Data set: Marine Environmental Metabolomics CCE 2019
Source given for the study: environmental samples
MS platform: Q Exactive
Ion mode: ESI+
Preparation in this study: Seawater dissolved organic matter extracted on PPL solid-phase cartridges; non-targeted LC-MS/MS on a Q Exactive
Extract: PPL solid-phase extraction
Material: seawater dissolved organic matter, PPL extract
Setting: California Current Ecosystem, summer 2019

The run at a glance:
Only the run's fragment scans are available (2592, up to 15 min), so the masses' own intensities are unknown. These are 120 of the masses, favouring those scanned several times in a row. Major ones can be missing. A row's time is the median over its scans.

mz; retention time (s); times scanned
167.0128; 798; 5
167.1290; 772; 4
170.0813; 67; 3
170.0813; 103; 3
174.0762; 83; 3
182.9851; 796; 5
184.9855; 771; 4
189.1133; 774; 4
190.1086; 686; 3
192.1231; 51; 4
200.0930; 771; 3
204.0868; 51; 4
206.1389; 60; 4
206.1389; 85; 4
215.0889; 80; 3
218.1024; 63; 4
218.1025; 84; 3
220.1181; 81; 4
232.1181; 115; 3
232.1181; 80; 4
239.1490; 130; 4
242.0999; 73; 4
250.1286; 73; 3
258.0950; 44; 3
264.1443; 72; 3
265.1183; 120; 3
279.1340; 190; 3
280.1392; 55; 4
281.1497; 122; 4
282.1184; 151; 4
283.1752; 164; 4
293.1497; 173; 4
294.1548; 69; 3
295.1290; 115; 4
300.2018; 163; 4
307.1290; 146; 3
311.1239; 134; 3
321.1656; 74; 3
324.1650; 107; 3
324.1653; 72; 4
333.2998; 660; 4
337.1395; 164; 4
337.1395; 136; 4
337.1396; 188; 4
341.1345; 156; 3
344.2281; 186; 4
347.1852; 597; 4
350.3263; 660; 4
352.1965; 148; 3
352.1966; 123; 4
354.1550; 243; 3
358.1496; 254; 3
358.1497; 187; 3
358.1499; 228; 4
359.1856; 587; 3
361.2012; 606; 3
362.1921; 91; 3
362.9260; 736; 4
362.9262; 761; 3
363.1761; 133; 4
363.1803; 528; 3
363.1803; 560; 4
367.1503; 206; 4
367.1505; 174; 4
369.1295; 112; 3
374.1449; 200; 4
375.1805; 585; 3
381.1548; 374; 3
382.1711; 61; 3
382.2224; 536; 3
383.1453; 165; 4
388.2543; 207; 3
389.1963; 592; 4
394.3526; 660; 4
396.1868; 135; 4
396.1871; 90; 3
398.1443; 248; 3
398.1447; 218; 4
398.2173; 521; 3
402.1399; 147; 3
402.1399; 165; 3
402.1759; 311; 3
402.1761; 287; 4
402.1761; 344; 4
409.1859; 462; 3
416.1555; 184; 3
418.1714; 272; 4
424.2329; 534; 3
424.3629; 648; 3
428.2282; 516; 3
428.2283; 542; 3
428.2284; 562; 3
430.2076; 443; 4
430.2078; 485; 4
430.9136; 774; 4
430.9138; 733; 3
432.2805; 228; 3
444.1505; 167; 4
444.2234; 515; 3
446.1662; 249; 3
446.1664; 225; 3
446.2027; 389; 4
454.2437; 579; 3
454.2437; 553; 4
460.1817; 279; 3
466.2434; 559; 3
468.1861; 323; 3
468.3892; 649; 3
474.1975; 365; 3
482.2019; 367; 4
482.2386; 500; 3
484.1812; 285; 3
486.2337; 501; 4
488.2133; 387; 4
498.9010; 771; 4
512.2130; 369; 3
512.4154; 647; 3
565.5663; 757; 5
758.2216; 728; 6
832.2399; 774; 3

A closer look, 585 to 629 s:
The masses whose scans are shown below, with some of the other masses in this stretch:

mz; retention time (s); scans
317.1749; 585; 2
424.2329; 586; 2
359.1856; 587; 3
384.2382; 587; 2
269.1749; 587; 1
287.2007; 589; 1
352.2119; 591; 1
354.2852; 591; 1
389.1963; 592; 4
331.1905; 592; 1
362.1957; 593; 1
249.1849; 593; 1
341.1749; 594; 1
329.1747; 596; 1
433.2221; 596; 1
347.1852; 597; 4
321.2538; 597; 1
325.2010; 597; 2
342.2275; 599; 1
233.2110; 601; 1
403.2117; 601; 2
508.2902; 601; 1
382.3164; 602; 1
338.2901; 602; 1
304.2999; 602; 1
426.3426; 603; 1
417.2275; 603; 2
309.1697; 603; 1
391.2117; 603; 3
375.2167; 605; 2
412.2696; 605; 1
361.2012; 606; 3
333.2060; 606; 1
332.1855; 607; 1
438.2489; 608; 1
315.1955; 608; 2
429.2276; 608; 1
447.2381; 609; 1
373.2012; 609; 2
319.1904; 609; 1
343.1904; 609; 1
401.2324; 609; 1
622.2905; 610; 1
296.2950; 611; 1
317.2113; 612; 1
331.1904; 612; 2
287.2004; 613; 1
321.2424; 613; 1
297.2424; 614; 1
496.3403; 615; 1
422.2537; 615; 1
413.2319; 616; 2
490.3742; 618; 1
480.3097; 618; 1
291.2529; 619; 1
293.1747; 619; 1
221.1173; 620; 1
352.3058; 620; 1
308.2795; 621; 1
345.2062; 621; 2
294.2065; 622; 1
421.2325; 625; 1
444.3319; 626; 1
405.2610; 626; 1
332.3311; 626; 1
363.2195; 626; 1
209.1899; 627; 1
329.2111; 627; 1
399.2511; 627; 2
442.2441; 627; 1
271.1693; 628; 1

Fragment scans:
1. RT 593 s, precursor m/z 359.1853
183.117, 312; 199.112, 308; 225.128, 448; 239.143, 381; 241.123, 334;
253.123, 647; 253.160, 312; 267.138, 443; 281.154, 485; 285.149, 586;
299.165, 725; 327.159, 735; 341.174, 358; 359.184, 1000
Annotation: Ion formula C21H27O5+; adduct and structure open.
Assigned peaks: m/z 183.117 C14H15+ loss of C7H12O5 | m/z 199.112 C14H15O+ loss of C7H12O4 | m/z 225.128 C16H17O+ loss of C5H10O4 | m/z 239.143 C17H19O+ loss of C4H8O4 | m/z 241.123 C16H17O2+ loss of C5H10O3 | m/z 253.123 C17H17O2+ loss of C4H10O3 | m/z 253.160 C18H21O+ loss of C3H6O4 | m/z 267.138 C18H19O2+ loss of C3H8O3 | m/z 281.154 C19H21O2+ loss of C2H6O3 | m/z 285.149 C18H21O3+ loss of C3H6O2 | m/z 299.165 C19H23O3+ loss of C2H4O2 | m/z 327.159 C20H23O4+ loss of CH4O | m/z 359.184 C21H27O5+ (precursor)

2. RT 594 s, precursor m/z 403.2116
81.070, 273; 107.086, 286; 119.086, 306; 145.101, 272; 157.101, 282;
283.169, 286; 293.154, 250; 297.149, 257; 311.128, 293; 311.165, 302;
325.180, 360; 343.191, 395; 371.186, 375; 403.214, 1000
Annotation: Ion formula C23H31O6+; adduct and structure open.
Assigned peaks: m/z 81.070 C6H9+ | m/z 107.086 C8H11+ | m/z 119.086 C9H11+ | m/z 145.101 C11H13+ | m/z 157.101 C12H13+ | m/z 283.169 C19H23O2+ loss of C4H8O4 | m/z 293.154 C20H21O2+ | m/z 297.149 C19H21O3+ loss of C4H10O3 | m/z 311.165 C20H23O3+ loss of C3H8O3 | m/z 325.180 C21H25O3+ loss of C2H6O3 | m/z 343.191 C21H27O4+ loss of C2H4O2 | m/z 371.186 C22H27O5+ loss of CH4O | m/z 403.214 C23H31O6+ (precursor)

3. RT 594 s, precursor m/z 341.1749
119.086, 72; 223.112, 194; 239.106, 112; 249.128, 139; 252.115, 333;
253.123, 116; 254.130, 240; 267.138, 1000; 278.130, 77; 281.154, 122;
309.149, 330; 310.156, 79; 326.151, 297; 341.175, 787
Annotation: Ion formula C21H25O4+; adduct and structure open.
Assigned peaks: m/z 119.086 C9H11+ | m/z 223.112 C16H15O+ loss of C5H10O3 | m/z 249.128 C18H17O+ loss of C3H8O3 | m/z 252.115 C17H16O2+• | m/z 253.123 C17H17O2+ loss of C4H8O2 | m/z 254.130 C17H18O2+• | m/z 267.138 C18H19O2+ loss of C3H6O2 | m/z 281.154 C19H21O2+ loss of C2H4O2 | m/z 309.149 C20H21O3+ loss of CH4O | m/z 326.151 C20H22O4+• | m/z 341.175 C21H25O4+ (precursor)

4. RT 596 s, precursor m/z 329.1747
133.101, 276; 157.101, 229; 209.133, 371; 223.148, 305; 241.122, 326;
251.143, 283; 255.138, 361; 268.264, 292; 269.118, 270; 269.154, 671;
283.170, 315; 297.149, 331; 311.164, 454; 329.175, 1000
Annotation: Ion formula C20H25O4+; adduct and structure open.
Assigned peaks: m/z 133.101 C10H13+ loss of C10H12O4 | m/z 157.101 C12H13+ loss of C8H12O4 | m/z 209.133 C16H17+ loss of C4H8O4 | m/z 223.148 C17H19+ loss of C3H6O4 | m/z 241.122 C16H17O2+ loss of C4H8O2 | m/z 251.143 C18H19O+ loss of C2H6O3 | m/z 255.138 C17H19O2+ loss of C3H6O2 | m/z 269.118 C17H17O3+ loss of C3H8O | m/z 269.154 C18H21O2+ loss of C2H4O2 | m/z 283.170 C19H23O2+ loss of CH2O2 | m/z 297.149 C19H21O3+ loss of CH4O | m/z 311.164 C20H23O3+ loss of H2O | m/z 329.175 C20H25O4+ (precursor)

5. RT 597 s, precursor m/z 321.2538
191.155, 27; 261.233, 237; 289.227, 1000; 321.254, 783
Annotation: C19H33N2O2+; most likely C19H32N2O2 as [M+H]+. No structure assigned.
Assigned peaks: m/z 261.233 C17H29N2+ loss of C2H4O2 | m/z 289.227 C18H29N2O+ loss of CH4O | m/z 321.254 C19H33N2O2+ (precursor)

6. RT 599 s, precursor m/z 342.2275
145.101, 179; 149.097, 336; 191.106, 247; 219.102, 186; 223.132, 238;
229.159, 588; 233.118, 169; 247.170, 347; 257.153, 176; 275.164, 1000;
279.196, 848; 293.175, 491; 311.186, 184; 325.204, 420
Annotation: C18H32NO5+; most likely C18H28O5 as [M+NH4]+. No structure assigned.
Assigned peaks: m/z 145.101 C11H13+ | m/z 149.097 C10H13O+ loss of C8H19NO4 | m/z 229.159 C16H21O+ | m/z 247.170 C16H23O2+ | m/z 275.164 C17H23O3+ | m/z 279.196 C17H27O3+ loss of CH5NO2 | m/z 293.175 C17H25O4+ | m/z 311.186 C17H27O5+ loss of CH5N

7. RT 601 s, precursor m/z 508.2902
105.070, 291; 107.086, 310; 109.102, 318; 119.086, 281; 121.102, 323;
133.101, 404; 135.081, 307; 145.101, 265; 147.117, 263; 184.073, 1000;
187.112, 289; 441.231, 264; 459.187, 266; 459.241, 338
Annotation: Fragments with one fitting formula: 147.117 C11H15+, 145.101 C11H13+, 135.081 C9H11O+, 133.101 C10H13+, 121.102 C9H13+, 119.086 C9H11+, 109.102 C8H13+, 107.086 C8H11+, 105.070 C8H9+. No formula scored well. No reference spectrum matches.

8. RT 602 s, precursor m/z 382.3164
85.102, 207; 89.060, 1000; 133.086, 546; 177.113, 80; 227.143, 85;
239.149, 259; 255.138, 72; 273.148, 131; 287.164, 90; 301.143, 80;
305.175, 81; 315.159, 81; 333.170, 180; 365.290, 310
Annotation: C19H44NO6+; most likely C19H40O6 as [M+NH4]+. No structure assigned. Class: Organooxygen compounds.
Assigned peaks: m/z 85.102 C6H13+ | m/z 89.060 C4H9O2+ | m/z 133.086 C6H13O3+ | m/z 177.113 C8H17O4+ | m/z 239.149 C10H23O6+ loss of C9H21N | m/z 365.290 C19H41O6+ loss of NH3
Structure candidates for C19H40O6 [M+NH4]+, most likely first: 0.18 3,6,9,12,15-Pentaoxatetracosan-1-ol, CCCCCCCCCOCCOCCOCCOCCOCCO | 0.82 not listed

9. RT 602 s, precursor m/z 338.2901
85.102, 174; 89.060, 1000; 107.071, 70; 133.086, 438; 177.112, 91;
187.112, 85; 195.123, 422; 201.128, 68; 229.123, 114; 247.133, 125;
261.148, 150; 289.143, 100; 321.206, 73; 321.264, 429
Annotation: C17H40NO5+; most likely C17H36O5 as [M+NH4]+. No structure assigned. Class: Organooxygen compounds.
Assigned peaks: m/z 85.102 C6H13+ | m/z 107.071 C4H11O3+ | m/z 195.123 C8H19O5+ loss of C9H21N | m/z 321.264 C17H37O5+ loss of NH3
Structure candidates for C17H36O5 [M+NH4]+, most likely first: 0.34 2-[2-[2-(2-nonoxyethoxy)ethoxy]ethoxy]ethanol, CCCCCCCCCOCCOCCOCCOCCO | 0.06 2-[2-[2-[2-(7-methyloctoxy)ethoxy]ethoxy]ethoxy]ethanol, CC(C)CCCCCCOCCOCCOCCOCCO | 0.60 not listed

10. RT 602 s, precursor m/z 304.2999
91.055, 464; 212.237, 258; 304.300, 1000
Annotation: Ion formula C21H38N+; adduct and structure open. Class: Benzene and substituted derivatives.
Assigned peaks: m/z 91.055 C7H7+ | m/z 212.237 C14H30N+ loss of C7H8 | m/z 304.300 C21H38N+ (precursor)

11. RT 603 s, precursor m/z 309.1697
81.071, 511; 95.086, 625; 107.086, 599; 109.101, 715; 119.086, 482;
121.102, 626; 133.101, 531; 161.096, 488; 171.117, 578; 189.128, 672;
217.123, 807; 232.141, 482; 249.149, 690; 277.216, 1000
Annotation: Ion formula C17H25O5+; adduct and structure open.
Assigned peaks: m/z 81.071 C6H9+ | m/z 95.086 C7H11+ | m/z 107.086 C8H11+ | m/z 109.101 C8H13+ | m/z 119.086 C9H11+ loss of C8H14O5 | m/z 121.102 C9H13+ loss of C8H12O5 | m/z 133.101 C10H13+ loss of C7H12O5 | m/z 161.096 C11H13O+ loss of C6H12O4 | m/z 171.117 C13H15+ loss of C4H10O5 | m/z 189.128 C13H17O+ loss of C4H8O4 | m/z 217.123 C14H17O2+ loss of C3H8O3 | m/z 249.149 C15H21O3+ loss of C2H4O2

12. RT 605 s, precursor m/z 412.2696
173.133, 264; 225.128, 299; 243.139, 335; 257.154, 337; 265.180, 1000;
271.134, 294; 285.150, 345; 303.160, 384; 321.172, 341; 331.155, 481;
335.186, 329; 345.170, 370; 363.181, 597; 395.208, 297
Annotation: Best ion formula, uncertain: C22H38NO6+.

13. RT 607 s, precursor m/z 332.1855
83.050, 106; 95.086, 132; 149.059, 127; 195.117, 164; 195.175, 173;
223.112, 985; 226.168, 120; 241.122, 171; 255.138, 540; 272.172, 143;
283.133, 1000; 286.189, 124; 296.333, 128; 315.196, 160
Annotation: C19H26NO4+; most likely C19H22O4 as [M+NH4]+. No structure assigned.
Assigned peaks: m/z 83.050 C5H7O+ | m/z 95.086 C7H11+ | m/z 149.059 C9H9O2+ loss of C10H17NO2 | m/z 195.117 C15H15+ loss of C4H11NO4 | m/z 195.175 C13H23O+ loss of C6H3NO3 | m/z 223.112 C16H15O+ | m/z 255.138 C17H19O2+ loss of C2H7NO2 | m/z 283.133 C18H19O3+

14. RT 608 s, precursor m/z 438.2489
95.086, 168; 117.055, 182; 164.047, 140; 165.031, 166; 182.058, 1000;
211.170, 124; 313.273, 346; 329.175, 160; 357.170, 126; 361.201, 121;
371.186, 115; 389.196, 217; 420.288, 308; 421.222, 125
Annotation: C23H36NO7+; most likely C23H32O7 as [M+NH4]+. No structure assigned.
Assigned peaks: m/z 95.086 C7H11+ | m/z 117.055 C5H9O3+ | m/z 164.047 C9H8O3+• | m/z 182.058 C9H10O4+• | m/z 211.170 C13H23O2+ | m/z 329.175 C20H25O4+ | m/z 357.170 C21H25O5+ | m/z 361.201 C21H29O5+ loss of C2H7NO2 | m/z 371.186 C22H27O5+

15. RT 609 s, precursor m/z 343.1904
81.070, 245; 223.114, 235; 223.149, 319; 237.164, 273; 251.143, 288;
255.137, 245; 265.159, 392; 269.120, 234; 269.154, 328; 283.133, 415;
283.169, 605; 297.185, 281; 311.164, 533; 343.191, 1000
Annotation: Ion formula C21H27O4+; adduct and structure open.
Assigned peaks: m/z 81.070 C6H9+ | m/z 223.149 C17H19+ loss of C4H8O4 | m/z 237.164 C18H21+ loss of C3H6O4 | m/z 251.143 C18H19O+ loss of C3H8O3 | m/z 269.154 C18H21O2+ loss of C3H6O2 | m/z 283.133 C18H19O3+ loss of C3H8O | m/z 283.169 C19H23O2+ loss of C2H4O2 | m/z 297.185 C20H25O2+ loss of CH2O2 | m/z 311.164 C20H23O3+ loss of CH4O | m/z 343.191 C21H27O4+ (precursor)

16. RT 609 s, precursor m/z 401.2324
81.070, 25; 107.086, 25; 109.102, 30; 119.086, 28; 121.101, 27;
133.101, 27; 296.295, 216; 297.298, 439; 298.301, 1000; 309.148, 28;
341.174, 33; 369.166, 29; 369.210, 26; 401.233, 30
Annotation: Best ion formula, uncertain: C24H33O5+. Some main peaks are unassigned, so the spectrum may be mixed.

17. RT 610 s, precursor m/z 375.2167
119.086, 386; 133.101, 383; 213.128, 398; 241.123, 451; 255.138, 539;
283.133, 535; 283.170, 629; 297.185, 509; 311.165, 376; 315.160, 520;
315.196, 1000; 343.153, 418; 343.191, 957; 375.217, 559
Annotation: Ion formula C22H31O5+; adduct and structure open.
Assigned peaks: m/z 119.086 C9H11+ | m/z 133.101 C10H13+ | m/z 213.128 C15H17O+ loss of C7H14O4 | m/z 241.123 C16H17O2+ loss of C6H14O3 | m/z 255.138 C17H19O2+ loss of C5H12O3 | m/z 283.170 C19H23O2+ loss of C3H8O3 | m/z 297.185 C20H25O2+ loss of C2H6O3 | m/z 311.165 C20H23O3+ | m/z 315.160 C19H23O4+ loss of C3H8O | m/z 315.196 C20H27O3+ loss of C2H4O2 | m/z 343.191 C21H27O4+ loss of CH4O | m/z 375.217 C22H31O5+ (precursor)

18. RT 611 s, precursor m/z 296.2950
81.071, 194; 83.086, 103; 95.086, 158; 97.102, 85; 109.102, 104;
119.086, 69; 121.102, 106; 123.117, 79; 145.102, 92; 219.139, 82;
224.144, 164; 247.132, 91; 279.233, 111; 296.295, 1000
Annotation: Best ion formula, uncertain: C19H38NO+.
Assigned peaks: m/z 81.071 C6H9+ | m/z 83.086 C6H11+ | m/z 95.086 C7H11+ | m/z 97.102 C7H13+ loss of C12H25NO | m/z 109.102 C8H13+ loss of C11H25NO | m/z 119.086 C9H11+ | m/z 121.102 C9H13+ | m/z 123.117 C9H15+ loss of C10H23NO | m/z 296.295 C19H38NO+ (precursor)

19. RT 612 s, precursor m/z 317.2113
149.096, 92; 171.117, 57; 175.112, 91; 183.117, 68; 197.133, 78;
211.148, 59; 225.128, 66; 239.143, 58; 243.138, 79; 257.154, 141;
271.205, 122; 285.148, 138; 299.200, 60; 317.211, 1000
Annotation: Ion formula C20H29O3+; adduct and structure open.
Assigned peaks: m/z 149.096 C10H13O+ loss of C10H16O2 | m/z 171.117 C13H15+ loss of C7H14O3 | m/z 175.112 C12H15O+ loss of C8H14O2 | m/z 183.117 C14H15+ loss of C6H14O3 | m/z 197.133 C15H17+ loss of C5H12O3 | m/z 211.148 C16H19+ loss of C4H10O3 | m/z 239.143 C17H19O+ | m/z 243.138 C16H19O2+ loss of C4H10O | m/z 257.154 C17H21O2+ loss of C3H8O | m/z 317.211 C20H29O3+ (precursor)

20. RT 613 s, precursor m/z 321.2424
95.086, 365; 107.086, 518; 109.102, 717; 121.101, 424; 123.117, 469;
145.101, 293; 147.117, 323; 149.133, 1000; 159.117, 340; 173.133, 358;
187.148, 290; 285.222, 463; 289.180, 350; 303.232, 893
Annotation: Ion formula C20H33O3+; adduct and structure open. Class: Prenol lipids.
Assigned peaks: m/z 95.086 C7H11+ | m/z 107.086 C8H11+ | m/z 109.102 C8H13+ | m/z 121.101 C9H13+ | m/z 123.117 C9H15+ loss of C11H18O3 | m/z 145.101 C11H13+ loss of C9H20O3 | m/z 147.117 C11H15+ loss of C9H18O3 | m/z 149.133 C11H17+ loss of C9H16O3 | m/z 159.117 C12H15+ loss of C8H18O3 | m/z 173.133 C13H17+ loss of C7H16O3 | m/z 187.148 C14H19+ loss of C6H14O3 | m/z 285.222 C20H29O+ loss of 2 H2O | m/z 303.232 C20H31O2+ loss of H2O

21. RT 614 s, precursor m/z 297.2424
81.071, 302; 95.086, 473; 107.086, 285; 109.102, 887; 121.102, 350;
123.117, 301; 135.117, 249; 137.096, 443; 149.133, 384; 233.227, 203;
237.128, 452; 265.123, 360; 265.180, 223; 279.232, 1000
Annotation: Ion formula C18H33O3+; adduct and structure open.
Assigned peaks: m/z 81.071 C6H9+ | m/z 95.086 C7H11+ | m/z 107.086 C8H11+ loss of C10H22O3 | m/z 109.102 C8H13+ loss of C10H20O3 | m/z 121.102 C9H13+ loss of C9H20O3 | m/z 123.117 C9H15+ loss of C9H18O3 | m/z 135.117 C10H15+ loss of C8H18O3 | m/z 137.096 C9H13O+ loss of C9H20O2 | m/z 149.133 C11H17+ loss of C7H16O3 | m/z 233.227 C17H29+ loss of CH2O2 + H2O | m/z 279.232 C18H31O2+ loss of H2O

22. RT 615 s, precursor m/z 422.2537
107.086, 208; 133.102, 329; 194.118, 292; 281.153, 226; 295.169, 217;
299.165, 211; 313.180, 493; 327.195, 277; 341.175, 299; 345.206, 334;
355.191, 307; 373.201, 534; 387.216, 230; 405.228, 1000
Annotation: Ion formula C23H36NO6+; adduct and structure open.
Assigned peaks: m/z 107.086 C8H11+ | m/z 133.102 C10H13+ | m/z 194.118 C11H16NO2+ | m/z 295.169 C20H23O2+ | m/z 313.180 C20H25O3+ | m/z 327.195 C21H27O3+ | m/z 341.175 C21H25O4+ | m/z 345.206 C21H29O4+ loss of C2H7NO2 | m/z 355.191 C22H27O4+ | m/z 373.201 C22H29O5+ | m/z 405.228 C23H33O6+ loss of NH3

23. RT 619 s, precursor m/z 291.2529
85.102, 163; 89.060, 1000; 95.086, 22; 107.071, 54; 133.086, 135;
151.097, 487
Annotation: Ion formula C16H35O4+; adduct and structure open. Class: Organooxygen compounds.
Assigned peaks: m/z 85.102 C6H13+ | m/z 107.071 C4H11O3+ loss of C12H24O | m/z 151.097 C6H15O4+ loss of C10H20

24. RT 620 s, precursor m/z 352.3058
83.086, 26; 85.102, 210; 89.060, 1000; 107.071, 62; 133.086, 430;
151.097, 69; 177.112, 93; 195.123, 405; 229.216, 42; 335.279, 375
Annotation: C18H42NO5+; most likely C18H38O5 as [M+NH4]+. No structure assigned. Class: Organooxygen compounds.
Assigned peaks: m/z 85.102 C6H13+ | m/z 107.071 C4H11O3+ | m/z 151.097 C6H15O4+ | m/z 195.123 C8H19O5+ loss of C10H23N | m/z 335.279 C18H39O5+ loss of NH3
Structure candidates for C18H38O5 [M+NH4]+, most likely first: 0.37 2-[2-[2-(2-decoxyethoxy)ethoxy]ethoxy]ethanol, CCCCCCCCCCOCCOCCOCCOCCO | 0.05 2-[2-[2-[2-(8-methylnonoxy)ethoxy]ethoxy]ethoxy]ethanol, CC(C)CCCCCCCOCCOCCOCCOCCO | 0.58 not listed

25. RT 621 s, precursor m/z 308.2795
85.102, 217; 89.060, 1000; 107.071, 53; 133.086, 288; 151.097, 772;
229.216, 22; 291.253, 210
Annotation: [M+NH4]+ of C16H34O4; a weak lead is 2-[2-(2-decoxyethoxy)ethoxy]ethanol, CCCCCCCCCCOCCOCCOCCO or something close to it. Class: Organooxygen compounds.
Assigned peaks: m/z 85.102 C6H13+ | m/z 107.071 C4H11O3+ | m/z 151.097 C6H15O4+ loss of C10H23N

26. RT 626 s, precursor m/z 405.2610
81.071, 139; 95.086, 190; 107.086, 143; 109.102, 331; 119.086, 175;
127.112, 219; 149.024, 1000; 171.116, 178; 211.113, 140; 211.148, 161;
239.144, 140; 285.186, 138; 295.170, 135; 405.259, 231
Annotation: Best ion formula, uncertain: C22H38NaO5+.
Assigned peaks: m/z 81.071 C6H9+ | m/z 95.086 C7H11+ | m/z 107.086 C8H11+ | m/z 109.102 C8H13+ | m/z 119.086 C9H11+ | m/z 127.112 C8H15O+ | m/z 149.024 C8H5O3+ | m/z 211.113 C15H15O+ | m/z 211.148 C16H19+ | m/z 285.186 C19H25O2+ | m/z 405.259 C22H38NaO5+ (precursor)

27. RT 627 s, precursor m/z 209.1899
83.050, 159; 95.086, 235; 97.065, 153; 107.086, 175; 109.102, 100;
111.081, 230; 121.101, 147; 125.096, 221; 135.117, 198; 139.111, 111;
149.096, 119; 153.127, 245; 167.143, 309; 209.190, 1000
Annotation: Ion formula C14H25O+; adduct and structure open. Class: Organooxygen compounds.
Assigned peaks: m/z 83.050 C5H7O+ loss of C9H18 | m/z 95.086 C7H11+ loss of C7H14O | m/z 97.065 C6H9O+ loss of C8H16 | m/z 107.086 C8H11+ loss of C6H14O | m/z 109.102 C8H13+ loss of C6H12O | m/z 111.081 C7H11O+ loss of C7H14 | m/z 121.101 C9H13+ loss of C5H12O | m/z 125.096 C8H13O+ loss of C6H12 | m/z 135.117 C10H15+ loss of C4H10O | m/z 139.111 C9H15O+ loss of C5H10 | m/z 153.127 C10H17O+ loss of C4H8 | m/z 167.143 C11H19O+ loss of C3H6 | m/z 209.190 C14H25O+ (precursor)
Structure candidates for C14H26O2 [M+H-H2O]+, most likely first: 0.20 2,4,7,9-Tetramethyl-5-decyne-4,7-diol, CC(C)CC(C)(O)C#CC(C)(O)CC(C)C | 0.80 not listed

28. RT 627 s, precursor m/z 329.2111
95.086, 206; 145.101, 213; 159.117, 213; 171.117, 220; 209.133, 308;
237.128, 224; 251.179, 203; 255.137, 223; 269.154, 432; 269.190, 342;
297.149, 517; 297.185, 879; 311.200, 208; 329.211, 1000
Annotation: Ion formula C21H29O3+; adduct and structure open.
Assigned peaks: m/z 95.086 C7H11+ | m/z 145.101 C11H13+ loss of C10H16O3 | m/z 159.117 C12H15+ loss of C9H14O3 | m/z 171.117 C13H15+ loss of C8H14O3 | m/z 209.133 C16H17+ loss of C5H12O3 | m/z 251.179 C19H23+ loss of C2H6O3 | m/z 269.154 C18H21O2+ loss of C3H8O | m/z 297.185 C20H25O2+ loss of CH4O | m/z 329.211 C21H29O3+ (precursor)

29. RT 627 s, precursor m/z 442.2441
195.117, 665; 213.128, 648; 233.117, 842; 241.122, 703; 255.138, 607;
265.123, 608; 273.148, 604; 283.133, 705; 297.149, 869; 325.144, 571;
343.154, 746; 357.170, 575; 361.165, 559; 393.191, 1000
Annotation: C22H36NO8+; most likely C22H32O8 as [M+NH4]+. No structure assigned.
Assigned peaks: m/z 195.117 C15H15+ | m/z 213.128 C15H17O+ | m/z 241.122 C16H17O2+ | m/z 297.149 C19H21O3+ | m/z 325.144 C20H21O4+ | m/z 357.170 C21H25O5+ | m/z 361.165 C20H25O6+ | m/z 393.191 C21H29O7+

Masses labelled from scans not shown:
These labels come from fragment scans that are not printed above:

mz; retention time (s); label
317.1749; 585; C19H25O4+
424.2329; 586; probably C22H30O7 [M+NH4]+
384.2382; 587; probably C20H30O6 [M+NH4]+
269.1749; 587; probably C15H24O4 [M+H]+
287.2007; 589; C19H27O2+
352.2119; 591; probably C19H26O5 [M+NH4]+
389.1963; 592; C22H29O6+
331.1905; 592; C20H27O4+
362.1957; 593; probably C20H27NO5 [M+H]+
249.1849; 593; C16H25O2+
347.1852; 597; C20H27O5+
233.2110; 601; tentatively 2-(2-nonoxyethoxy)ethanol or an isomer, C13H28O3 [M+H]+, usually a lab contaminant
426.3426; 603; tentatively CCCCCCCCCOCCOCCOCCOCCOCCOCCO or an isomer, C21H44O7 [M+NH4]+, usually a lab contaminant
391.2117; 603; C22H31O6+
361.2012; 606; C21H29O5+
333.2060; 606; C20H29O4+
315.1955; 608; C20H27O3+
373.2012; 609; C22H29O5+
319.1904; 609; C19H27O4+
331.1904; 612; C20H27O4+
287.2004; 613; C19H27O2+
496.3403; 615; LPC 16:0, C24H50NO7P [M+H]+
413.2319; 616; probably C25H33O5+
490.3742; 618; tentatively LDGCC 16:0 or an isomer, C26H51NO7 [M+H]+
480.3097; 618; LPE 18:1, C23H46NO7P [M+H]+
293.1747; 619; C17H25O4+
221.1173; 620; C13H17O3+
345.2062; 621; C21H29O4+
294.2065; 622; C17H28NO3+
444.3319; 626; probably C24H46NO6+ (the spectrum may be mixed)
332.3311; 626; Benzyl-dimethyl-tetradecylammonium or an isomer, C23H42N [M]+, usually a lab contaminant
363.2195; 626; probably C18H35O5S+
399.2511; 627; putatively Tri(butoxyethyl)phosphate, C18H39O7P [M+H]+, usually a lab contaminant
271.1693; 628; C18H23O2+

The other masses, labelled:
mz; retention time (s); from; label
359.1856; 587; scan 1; C21H27O5+
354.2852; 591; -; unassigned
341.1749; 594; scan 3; C21H25O4+
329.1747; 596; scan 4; C20H25O4+
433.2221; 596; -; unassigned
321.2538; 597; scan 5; probably C19H32N2O2 [M+H]+
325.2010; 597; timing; probably [M+H]+ of the molecule that gives 342.2275 (C18H28O5)
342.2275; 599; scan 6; probably C18H28O5 [M+NH4]+
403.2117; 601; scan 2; C23H31O6+
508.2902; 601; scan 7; unassigned
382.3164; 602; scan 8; probably C19H40O6 [M+NH4]+
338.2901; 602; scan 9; probably C17H36O5 [M+NH4]+
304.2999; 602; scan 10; C21H38N+
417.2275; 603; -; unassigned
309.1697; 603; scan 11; C17H25O5+
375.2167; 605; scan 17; C22H31O5+
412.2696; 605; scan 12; tentatively C22H38NO6+
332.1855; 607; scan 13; probably C19H22O4 [M+NH4]+
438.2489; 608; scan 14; probably C23H32O7 [M+NH4]+
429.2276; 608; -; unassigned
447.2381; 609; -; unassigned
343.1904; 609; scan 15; C21H27O4+
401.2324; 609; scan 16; tentatively C24H33O5+ (the spectrum may be mixed)
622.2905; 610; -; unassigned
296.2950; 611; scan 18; tentatively C19H38NO+
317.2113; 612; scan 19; C20H29O3+
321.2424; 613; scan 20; C20H33O3+
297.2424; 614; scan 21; C18H33O3+
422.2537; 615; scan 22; C23H36NO6+
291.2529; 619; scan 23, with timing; probably [M+H]+ of the molecule that gives 308.2795 (tentatively 2-[2-(2-decoxyethoxy)ethoxy]ethanol or an isomer), usually a lab contaminant
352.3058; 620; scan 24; probably C18H38O5 [M+NH4]+
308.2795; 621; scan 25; tentatively 2-[2-(2-decoxyethoxy)ethoxy]ethanol or an isomer, C16H34O4 [M+NH4]+, usually a lab contaminant
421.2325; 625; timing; probably [M+Na]+ of the molecule that gives 399.2511 (putatively Tri(butoxyethyl)phosphate), usually a lab contaminant
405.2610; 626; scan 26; tentatively C22H38NaO5+
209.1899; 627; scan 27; C14H25O+
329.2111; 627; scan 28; C21H29O3+
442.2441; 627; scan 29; probably C22H32O8 [M+NH4]+

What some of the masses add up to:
- At 599 s, 2 masses probably come from one molecule, C18H28O5: 342.2275 [M+NH4]+ and 325.2010 [M+H]+.
- At 621 s, 2 masses probably come from one molecule, tentatively 2-[2-(2-decoxyethoxy)ethoxy]ethanol or an isomer (C16H34O4), usually a lab contaminant: 308.2795 [M+NH4]+ and 291.2529 [M+H]+.
- At 627 s, 2 masses probably come from one molecule, putatively Tri(butoxyethyl)phosphate (C18H39O7P), usually a lab contaminant: 399.2511 [M+H]+ and 421.2325 [M+Na]+.